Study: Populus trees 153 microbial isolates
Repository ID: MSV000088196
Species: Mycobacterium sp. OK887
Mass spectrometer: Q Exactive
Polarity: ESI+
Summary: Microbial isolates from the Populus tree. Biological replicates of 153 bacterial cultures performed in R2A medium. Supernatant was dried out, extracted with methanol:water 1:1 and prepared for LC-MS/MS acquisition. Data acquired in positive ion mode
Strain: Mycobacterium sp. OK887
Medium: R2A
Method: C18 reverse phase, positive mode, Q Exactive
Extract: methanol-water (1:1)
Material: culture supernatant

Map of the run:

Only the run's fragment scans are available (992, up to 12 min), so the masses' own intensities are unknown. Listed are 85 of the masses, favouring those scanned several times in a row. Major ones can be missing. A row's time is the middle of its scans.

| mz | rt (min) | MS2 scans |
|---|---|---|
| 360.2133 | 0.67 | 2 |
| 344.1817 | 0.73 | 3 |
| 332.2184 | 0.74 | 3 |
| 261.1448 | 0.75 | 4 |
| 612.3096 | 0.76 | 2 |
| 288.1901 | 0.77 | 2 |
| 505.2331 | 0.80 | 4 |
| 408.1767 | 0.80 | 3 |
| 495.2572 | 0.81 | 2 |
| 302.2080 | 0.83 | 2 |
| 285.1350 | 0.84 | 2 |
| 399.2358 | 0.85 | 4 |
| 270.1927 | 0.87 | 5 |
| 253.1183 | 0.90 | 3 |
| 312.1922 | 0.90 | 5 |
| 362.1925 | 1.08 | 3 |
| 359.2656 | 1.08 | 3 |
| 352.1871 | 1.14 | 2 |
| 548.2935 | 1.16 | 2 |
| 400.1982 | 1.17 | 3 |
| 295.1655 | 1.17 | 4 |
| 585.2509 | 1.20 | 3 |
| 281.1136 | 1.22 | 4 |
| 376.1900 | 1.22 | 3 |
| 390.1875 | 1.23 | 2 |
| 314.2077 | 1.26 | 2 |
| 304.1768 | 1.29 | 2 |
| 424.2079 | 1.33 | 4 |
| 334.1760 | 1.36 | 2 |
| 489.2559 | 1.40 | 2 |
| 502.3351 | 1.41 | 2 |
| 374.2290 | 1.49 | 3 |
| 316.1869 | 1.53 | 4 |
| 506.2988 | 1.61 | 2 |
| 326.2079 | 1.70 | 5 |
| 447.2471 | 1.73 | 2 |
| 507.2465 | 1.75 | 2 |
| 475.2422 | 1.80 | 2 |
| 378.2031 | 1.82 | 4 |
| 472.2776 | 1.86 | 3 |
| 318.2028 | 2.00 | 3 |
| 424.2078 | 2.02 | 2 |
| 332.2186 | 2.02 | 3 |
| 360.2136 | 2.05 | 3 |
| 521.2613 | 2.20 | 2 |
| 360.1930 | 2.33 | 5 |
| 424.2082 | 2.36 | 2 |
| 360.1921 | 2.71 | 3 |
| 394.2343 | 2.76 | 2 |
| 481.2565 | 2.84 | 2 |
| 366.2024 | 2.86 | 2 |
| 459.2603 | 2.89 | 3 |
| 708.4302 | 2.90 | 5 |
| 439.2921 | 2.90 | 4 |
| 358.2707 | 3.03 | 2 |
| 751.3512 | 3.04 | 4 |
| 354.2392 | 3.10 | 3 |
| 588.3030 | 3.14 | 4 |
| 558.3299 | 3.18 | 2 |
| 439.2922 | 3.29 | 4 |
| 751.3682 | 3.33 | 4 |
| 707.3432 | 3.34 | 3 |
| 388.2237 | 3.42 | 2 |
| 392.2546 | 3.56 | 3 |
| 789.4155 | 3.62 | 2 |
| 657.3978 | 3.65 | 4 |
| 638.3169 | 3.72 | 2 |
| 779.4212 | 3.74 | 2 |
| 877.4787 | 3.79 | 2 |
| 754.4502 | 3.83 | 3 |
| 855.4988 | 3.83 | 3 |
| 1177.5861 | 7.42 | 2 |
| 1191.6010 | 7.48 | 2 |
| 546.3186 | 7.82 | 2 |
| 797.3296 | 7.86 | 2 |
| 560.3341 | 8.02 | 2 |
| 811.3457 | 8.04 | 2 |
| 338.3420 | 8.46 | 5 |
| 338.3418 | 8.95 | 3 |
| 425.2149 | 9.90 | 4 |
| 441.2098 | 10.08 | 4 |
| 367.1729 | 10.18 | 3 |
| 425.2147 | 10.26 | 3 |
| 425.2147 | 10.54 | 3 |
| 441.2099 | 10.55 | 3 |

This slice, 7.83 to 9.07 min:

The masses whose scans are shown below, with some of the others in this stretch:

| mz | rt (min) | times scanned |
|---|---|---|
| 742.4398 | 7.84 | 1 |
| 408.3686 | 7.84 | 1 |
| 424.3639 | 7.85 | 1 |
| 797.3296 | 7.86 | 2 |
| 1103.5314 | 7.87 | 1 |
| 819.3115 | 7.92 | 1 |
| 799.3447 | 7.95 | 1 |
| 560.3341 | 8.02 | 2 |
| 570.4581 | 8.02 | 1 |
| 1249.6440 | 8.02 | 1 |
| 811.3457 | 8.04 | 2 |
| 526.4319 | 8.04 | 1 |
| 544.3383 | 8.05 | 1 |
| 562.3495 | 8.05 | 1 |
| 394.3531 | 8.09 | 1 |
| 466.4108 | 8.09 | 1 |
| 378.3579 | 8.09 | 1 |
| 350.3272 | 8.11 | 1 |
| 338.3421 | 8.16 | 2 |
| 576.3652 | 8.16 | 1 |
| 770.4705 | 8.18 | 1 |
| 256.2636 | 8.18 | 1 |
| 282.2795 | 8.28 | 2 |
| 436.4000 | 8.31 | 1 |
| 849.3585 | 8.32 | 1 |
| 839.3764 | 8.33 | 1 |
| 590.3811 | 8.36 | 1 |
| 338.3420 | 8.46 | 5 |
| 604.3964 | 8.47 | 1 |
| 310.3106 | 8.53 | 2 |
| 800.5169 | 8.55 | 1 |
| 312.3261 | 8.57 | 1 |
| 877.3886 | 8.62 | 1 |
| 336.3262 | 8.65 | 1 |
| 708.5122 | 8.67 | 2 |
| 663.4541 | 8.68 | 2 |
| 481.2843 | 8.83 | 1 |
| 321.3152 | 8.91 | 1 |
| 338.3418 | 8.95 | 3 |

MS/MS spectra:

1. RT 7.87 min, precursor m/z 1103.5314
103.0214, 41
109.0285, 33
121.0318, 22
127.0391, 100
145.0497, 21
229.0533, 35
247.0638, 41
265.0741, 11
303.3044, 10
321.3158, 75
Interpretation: By mass alone: 145.0497 C6H9O4+, 127.0391 C6H7O3+, 109.0285 C6H5O2+. Formula: undetermined. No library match.

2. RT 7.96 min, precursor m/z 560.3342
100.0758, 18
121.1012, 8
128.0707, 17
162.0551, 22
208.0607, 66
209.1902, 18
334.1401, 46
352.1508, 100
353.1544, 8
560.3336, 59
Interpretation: By mass alone: 128.0707 C6H10NO2+, 121.1012 C9H13+, 100.0758 C5H10NO+. Formula candidates: C30H46N3O7+ 0.21. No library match.

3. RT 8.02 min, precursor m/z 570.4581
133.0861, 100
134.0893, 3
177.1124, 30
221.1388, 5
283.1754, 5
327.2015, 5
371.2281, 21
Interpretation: Likely formula C29H60O9 ([M+NH4]+, ion C29H64NO9+).
Assigned peaks:
- 371.2281: C16H35O9+
- 327.2015: C14H31O8+
- 283.1754: C12H27O7+
- 221.1388: C10H21O5+
- 177.1124: C8H17O4+
- 133.0861: C6H13O3+
Ranked candidates for C29H60O9 [M+NH4]+:
- 27% CCCCCCCCCCCC(C)OCCOCCOCCOCCOCCOCCOCCOCCO
- 18% CCCCCCCCCCCCCOCCOCCOCCOCCOCCOCCOCCOCCO
- 55% none of these

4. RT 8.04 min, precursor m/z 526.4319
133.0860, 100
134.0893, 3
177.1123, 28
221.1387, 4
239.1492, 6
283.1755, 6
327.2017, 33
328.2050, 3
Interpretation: Likely formula C27H56O8 ([M+NH4]+, ion C27H60NO8+). Class: Organooxygen compounds.
Assigned peaks:
- 327.2017: C14H31O8+
- 283.1755: C12H27O7+
- 239.1492: C10H23O6+
Ranked candidates for C27H56O8 [M+NH4]+:
- 17% CCCCCCCCCCCCCOCCOCCOCCOCCOCCOCCOCCO
- 9% CCCCCCCCCCCC(C)OCCOCCOCCOCCOCCOCCOCCO (in silico)
- 74% none of these

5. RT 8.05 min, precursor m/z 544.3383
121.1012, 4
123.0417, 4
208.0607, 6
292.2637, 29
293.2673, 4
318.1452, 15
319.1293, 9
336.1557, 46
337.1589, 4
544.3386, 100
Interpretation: Best ion formula, uncertain: C30H46N3O6+.
Assigned peaks:
- 544.3386: C30H46N3O6+ precursor
- 336.1557: C16H22N3O5+
- 319.1293: C16H19N2O5+
- 318.1452: C16H20N3O4+
- 292.2637: C19H34NO+
- 208.0607: C10H10NO4+
- 121.1012: C9H13+

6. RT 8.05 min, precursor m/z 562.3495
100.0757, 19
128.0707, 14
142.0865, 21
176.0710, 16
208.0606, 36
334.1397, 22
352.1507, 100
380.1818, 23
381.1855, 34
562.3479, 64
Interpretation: By mass alone: 142.0865 C7H12NO2+, 128.0707 C6H10NO2+, 100.0757 C5H10NO+. Formula candidates: C30H48N3O7+ 0.21. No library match.

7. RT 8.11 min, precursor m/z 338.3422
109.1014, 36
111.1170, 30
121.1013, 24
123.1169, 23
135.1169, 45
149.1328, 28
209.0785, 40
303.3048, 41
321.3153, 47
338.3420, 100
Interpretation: A weak lead: FA 22:1 amide, C22H43NO, [M+H]+.
Assigned peaks:
- 338.3420: C22H44NO+ precursor
- 321.3153: C22H41O+
- 303.3048: C22H39+
- 149.1328: C11H17+
- 135.1169: C10H15+
- 123.1169: C9H15+
- 121.1013: C9H13+
- 111.1170: C8H15+
- 109.1014: C8H13+

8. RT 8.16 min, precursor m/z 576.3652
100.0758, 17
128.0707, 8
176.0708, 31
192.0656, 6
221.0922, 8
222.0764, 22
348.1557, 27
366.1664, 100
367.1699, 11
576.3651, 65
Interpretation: Formula candidates: C31H50N3O7+ 0.79. The first would be C31H49N3O7 as [M+H]+. If C31H50N3O7+: assigned ions: 366.1664 C17H24N3O6+, 348.1557 C17H22N3O5+, 222.0764 C11H12NO4+, 221.0922 C11H13N2O3+, 192.0656 C10H10NO3+, 176.0708 C10H10NO2+, 128.0707 C6H10NO2+, 100.0758 C5H10NO+. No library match.

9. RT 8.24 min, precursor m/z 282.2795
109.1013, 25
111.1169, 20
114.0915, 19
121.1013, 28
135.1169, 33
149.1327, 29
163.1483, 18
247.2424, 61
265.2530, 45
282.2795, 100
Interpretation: A weak lead: FA 18:1 amide, C18H35NO, [M+H]+.
Assigned peaks:
- 282.2795: C18H36NO+ precursor
- 265.2530: C18H33O+
- 247.2424: C18H31+
- 149.1327: C11H17+
- 135.1169: C10H15+
- 121.1013: C9H13+
- 114.0915: C6H12NO+
- 111.1169: C8H15+
- 109.1013: C8H13+

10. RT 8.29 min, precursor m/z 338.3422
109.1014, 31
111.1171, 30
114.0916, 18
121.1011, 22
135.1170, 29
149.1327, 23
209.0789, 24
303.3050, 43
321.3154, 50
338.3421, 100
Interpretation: A weak lead: FA 22:1 amide, C22H43NO, [M+H]+.
Assigned peaks:
- 338.3421: C22H44NO+ precursor
- 321.3154: C22H41O+
- 303.3050: C22H39+
- 149.1327: C11H17+
- 135.1170: C10H15+
- 121.1011: C9H13+
- 114.0916: C6H12NO+
- 111.1171: C8H15+
- 109.1014: C8H13+

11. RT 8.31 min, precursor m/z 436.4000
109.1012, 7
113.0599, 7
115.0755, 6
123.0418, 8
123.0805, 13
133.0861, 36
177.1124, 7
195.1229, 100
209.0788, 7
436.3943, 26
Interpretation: [M+NH4]+ of C24H50O5; a weak lead is 2-[2-[2-(2-hexadecoxyethoxy)ethoxy]ethoxy]ethanol, CCCCCCCCCCCCCCCCOCCOCCOCCOCCO or something close to it. Class: Organooxygen compounds.
Assigned peaks:
- 195.1229: C8H19O5+
- 123.0805: C8H11O+
- 115.0755: C6H11O2+
- 113.0599: C6H9O2+
- 109.1012: C8H13+

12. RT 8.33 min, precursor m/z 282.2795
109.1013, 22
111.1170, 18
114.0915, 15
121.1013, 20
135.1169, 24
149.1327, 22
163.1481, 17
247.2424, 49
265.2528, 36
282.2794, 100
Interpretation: A weak lead: FA 18:1 amide, C18H35NO, [M+H]+.
Assigned peaks:
- 282.2794: C18H36NO+ precursor
- 265.2528: C18H33O+
- 247.2424: C18H31+
- 149.1327: C11H17+
- 135.1169: C10H15+
- 121.1013: C9H13+
- 114.0915: C6H12NO+
- 111.1170: C8H15+
- 109.1013: C8H13+

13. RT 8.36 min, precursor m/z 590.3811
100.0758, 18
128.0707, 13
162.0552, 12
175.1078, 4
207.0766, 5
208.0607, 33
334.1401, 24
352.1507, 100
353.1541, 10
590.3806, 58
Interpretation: Best ion formula, uncertain: C32H52N3O7+.
Assigned peaks:
- 590.3806: C32H52N3O7+ precursor
- 352.1507: C16H22N3O6+
- 334.1401: C16H20N3O5+
- 208.0607: C10H10NO4+
- 207.0766: C10H11N2O3+
- 175.1078: C7H15N2O3+
- 162.0552: C9H8NO2+
- 128.0707: C6H10NO2+
- 100.0758: C5H10NO+
Ranked candidates for C32H51N3O7 [M+H]+:
- 13% CCCCCCCCCCCCCCCC(=O)N(O)CCCCC(NC(=O)C1COC(c2ccccc2O)=N1)C(=O)O
- 87% none of these

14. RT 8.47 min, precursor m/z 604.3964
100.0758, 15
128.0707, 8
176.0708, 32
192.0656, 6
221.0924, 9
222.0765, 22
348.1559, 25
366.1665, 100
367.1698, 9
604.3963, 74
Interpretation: Likely formula C33H53N3O7 ([M+H]+, ion C33H54N3O7+).
Assigned peaks:
- 604.3963: C33H54N3O7+ precursor
- 366.1665: C17H24N3O6+
- 348.1559: C17H22N3O5+
- 222.0765: C11H12NO4+
- 221.0924: C11H13N2O3+
- 192.0656: C10H10NO3+
- 176.0708: C10H10NO2+
- 128.0707: C6H10NO2+
- 100.0758: C5H10NO+
Ranked candidates for C33H53N3O7 [M+H]+:
- 10% CCCCCCCCCCCCCCCC(=O)N(O)CCCCC(NC(=O)C1(C)COC(c2ccccc2O)=N1)C(=O)O (in silico)
- 90% none of these

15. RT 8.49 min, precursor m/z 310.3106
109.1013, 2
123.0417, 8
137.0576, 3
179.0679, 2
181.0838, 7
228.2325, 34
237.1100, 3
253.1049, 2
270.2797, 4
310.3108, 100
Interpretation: Best ion formula, uncertain: C20H40NO+.
Assigned peaks:
- 310.3108: C20H40NO+ precursor
- 270.2797: C17H36NO+
- 228.2325: C14H30NO+
- 109.1013: C8H13+

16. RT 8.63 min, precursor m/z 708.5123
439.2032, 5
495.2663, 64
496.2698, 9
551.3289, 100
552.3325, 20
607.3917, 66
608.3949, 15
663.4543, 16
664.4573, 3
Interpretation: Precursor loses C2H7N to 663.4543. Formula candidates: C44H71NO4P+ 0.15. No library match.

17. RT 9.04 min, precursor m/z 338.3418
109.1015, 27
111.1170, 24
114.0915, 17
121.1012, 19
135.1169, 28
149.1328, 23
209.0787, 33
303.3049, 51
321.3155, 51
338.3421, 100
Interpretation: A weak lead: FA 22:1 amide, C22H43NO, [M+H]+.
Assigned peaks:
- 338.3421: C22H44NO+ precursor
- 321.3155: C22H41O+
- 303.3049: C22H39+
- 149.1328: C11H17+
- 135.1169: C10H15+
- 121.1012: C9H13+
- 114.0915: C6H12NO+
- 111.1170: C8H15+
- 109.1015: C8H13+

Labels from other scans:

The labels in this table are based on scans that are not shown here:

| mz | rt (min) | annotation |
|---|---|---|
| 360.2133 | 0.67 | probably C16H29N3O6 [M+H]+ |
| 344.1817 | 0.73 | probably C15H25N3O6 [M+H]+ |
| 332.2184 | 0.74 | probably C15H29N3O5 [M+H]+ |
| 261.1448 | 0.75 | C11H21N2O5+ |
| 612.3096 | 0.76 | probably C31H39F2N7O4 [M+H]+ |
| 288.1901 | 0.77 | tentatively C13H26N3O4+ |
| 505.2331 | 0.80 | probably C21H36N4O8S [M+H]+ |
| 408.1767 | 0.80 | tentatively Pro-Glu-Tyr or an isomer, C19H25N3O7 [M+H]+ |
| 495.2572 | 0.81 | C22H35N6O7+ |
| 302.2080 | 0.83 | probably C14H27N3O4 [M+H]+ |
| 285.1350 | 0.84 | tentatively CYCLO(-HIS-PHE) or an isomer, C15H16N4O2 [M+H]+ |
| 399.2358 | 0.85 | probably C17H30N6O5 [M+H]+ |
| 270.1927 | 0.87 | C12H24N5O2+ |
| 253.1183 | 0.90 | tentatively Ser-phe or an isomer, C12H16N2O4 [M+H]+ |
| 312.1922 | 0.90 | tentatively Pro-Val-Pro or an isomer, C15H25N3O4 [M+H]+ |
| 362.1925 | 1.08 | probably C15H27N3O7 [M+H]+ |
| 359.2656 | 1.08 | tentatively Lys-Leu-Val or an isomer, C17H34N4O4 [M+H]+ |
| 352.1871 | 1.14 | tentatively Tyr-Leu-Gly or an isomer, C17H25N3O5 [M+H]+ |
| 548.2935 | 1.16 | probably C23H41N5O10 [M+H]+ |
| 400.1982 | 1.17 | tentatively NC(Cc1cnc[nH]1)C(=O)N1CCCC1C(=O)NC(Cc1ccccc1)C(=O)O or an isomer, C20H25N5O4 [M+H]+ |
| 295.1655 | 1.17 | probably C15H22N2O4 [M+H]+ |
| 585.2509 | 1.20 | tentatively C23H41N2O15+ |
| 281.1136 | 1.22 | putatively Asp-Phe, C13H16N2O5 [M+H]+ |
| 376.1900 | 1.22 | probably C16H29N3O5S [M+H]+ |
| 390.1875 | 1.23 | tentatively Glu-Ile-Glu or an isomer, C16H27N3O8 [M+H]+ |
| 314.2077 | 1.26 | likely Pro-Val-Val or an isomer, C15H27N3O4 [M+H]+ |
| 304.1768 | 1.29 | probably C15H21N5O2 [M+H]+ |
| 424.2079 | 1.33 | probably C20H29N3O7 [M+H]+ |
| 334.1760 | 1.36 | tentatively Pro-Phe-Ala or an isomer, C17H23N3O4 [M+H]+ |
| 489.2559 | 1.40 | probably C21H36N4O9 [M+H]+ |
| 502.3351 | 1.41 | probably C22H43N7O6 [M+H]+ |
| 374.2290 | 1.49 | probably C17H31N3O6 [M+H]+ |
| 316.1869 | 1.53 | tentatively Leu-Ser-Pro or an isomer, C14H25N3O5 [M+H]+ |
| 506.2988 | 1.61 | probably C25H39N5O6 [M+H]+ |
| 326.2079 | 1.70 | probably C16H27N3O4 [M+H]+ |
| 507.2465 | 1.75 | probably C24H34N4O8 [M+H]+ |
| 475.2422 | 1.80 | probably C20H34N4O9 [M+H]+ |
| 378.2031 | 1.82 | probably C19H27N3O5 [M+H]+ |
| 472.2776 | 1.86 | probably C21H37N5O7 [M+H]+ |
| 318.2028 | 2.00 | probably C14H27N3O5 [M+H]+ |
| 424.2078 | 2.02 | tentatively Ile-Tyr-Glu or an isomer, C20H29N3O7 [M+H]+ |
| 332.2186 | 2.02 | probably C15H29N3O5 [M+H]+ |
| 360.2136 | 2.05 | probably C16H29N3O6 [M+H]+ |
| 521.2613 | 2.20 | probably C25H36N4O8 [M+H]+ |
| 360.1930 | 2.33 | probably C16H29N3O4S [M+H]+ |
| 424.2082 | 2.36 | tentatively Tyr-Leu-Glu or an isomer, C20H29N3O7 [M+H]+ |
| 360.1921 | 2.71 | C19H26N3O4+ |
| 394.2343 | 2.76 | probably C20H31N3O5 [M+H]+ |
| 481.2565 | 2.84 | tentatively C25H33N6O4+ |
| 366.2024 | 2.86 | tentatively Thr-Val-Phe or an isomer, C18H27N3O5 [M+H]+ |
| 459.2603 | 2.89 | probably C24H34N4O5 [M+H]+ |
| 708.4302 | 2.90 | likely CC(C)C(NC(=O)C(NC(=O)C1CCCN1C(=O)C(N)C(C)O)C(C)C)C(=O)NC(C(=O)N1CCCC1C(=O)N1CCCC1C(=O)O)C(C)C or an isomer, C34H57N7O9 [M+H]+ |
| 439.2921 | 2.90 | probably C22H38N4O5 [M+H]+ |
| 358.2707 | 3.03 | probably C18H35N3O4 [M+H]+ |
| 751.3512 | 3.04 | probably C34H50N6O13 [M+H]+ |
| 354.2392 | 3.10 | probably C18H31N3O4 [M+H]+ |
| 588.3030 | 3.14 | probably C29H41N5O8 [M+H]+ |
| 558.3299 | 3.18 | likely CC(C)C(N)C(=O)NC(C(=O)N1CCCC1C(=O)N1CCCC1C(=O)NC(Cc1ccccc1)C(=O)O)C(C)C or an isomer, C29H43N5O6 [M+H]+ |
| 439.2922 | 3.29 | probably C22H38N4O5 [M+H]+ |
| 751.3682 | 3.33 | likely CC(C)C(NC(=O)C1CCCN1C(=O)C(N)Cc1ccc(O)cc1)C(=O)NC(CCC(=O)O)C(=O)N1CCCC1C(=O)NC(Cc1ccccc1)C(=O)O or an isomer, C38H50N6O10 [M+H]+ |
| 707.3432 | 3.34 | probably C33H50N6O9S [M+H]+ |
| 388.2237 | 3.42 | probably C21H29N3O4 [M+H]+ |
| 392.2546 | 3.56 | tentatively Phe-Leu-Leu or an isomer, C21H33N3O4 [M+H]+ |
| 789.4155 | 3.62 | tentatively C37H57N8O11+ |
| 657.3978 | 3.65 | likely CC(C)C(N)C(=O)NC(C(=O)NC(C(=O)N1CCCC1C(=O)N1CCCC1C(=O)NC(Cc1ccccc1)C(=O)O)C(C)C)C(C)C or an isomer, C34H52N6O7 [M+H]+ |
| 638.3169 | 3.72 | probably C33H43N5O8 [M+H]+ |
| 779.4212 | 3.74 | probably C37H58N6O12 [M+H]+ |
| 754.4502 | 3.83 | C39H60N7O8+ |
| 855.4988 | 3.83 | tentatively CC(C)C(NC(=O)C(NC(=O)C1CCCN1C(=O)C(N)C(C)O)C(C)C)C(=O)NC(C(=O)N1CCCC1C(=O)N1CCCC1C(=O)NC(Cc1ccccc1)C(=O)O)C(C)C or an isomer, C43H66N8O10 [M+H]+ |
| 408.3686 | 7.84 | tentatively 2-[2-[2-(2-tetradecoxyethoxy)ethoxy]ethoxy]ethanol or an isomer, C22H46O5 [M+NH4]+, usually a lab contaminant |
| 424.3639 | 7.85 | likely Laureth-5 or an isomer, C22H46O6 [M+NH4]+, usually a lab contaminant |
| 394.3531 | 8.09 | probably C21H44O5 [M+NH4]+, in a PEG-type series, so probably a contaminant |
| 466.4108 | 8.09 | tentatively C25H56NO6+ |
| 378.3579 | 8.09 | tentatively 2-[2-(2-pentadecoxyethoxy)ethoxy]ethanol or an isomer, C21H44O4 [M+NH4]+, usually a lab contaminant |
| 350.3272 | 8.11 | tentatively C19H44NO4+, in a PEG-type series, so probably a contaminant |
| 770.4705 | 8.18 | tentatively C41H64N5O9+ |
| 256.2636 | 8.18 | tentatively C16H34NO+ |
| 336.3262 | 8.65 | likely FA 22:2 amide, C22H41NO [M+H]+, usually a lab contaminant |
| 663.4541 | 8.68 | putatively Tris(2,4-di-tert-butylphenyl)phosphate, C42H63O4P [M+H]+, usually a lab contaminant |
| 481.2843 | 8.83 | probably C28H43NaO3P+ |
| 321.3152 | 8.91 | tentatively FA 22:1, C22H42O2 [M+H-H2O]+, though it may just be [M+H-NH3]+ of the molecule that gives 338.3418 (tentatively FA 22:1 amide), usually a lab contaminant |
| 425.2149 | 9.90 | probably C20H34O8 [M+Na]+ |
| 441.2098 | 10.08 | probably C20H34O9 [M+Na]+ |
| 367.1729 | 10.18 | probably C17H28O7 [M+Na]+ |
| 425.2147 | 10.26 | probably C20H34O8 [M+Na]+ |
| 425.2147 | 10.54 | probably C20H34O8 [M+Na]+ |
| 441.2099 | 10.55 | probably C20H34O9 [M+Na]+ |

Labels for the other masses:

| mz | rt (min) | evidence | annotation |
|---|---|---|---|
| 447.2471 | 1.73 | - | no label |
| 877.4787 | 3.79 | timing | probably [M+Na]+ of the molecule that gives 855.4988 (C43H66N8O10) |
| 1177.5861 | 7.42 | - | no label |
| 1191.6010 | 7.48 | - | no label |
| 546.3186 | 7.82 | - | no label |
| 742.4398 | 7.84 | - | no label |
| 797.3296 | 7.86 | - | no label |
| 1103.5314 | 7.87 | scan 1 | no label |
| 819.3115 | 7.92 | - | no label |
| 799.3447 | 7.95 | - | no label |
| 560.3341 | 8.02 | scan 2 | no label |
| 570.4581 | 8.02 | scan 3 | probably C29H60O9 [M+NH4]+, in a PEG-type series, so probably a contaminant |
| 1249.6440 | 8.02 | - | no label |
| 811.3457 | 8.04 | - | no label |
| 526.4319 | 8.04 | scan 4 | probably C27H56O8 [M+NH4]+, in a PEG-type series, so probably a contaminant |
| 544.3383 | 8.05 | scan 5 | tentatively C30H46N3O6+ |
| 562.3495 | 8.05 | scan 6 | no label |
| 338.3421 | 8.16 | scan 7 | tentatively FA 22:1 amide, C22H43NO [M+H]+, usually a lab contaminant |
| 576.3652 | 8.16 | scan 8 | no label |
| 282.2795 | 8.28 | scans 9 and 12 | tentatively FA 18:1 amide, C18H35NO [M+H]+, usually a lab contaminant |
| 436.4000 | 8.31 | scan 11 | tentatively 2-[2-[2-(2-hexadecoxyethoxy)ethoxy]ethoxy]ethanol or an isomer, C24H50O5 [M+NH4]+, usually a lab contaminant |
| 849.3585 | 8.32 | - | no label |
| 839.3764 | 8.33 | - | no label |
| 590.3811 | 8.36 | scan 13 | tentatively C32H52N3O7+ |
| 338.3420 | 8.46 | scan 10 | tentatively FA 22:1 amide, C22H43NO [M+H]+, usually a lab contaminant |
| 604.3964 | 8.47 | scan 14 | probably C33H53N3O7 [M+H]+ |
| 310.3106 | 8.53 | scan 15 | tentatively C20H40NO+ |
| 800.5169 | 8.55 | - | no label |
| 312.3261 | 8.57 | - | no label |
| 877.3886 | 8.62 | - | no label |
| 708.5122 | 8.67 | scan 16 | no label |
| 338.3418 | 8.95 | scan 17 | tentatively FA 22:1 amide, C22H43NO [M+H]+, usually a lab contaminant |

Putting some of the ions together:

- At 3.83 min, 2 masses probably come from one molecule, tentatively CC(C)C(NC(=O)C(NC(=O)C1CCCN1C(=O)C(N)C(C)O)C(C)C)C(=O)NC(C(=O)N1CCCC1C(=O)N1CCCC1C(=O)NC(Cc1ccccc1)C(=O)O)C(C)C or an isomer (C43H66N8O10): 855.4988 [M+H]+ and 877.4787 [M+Na]+.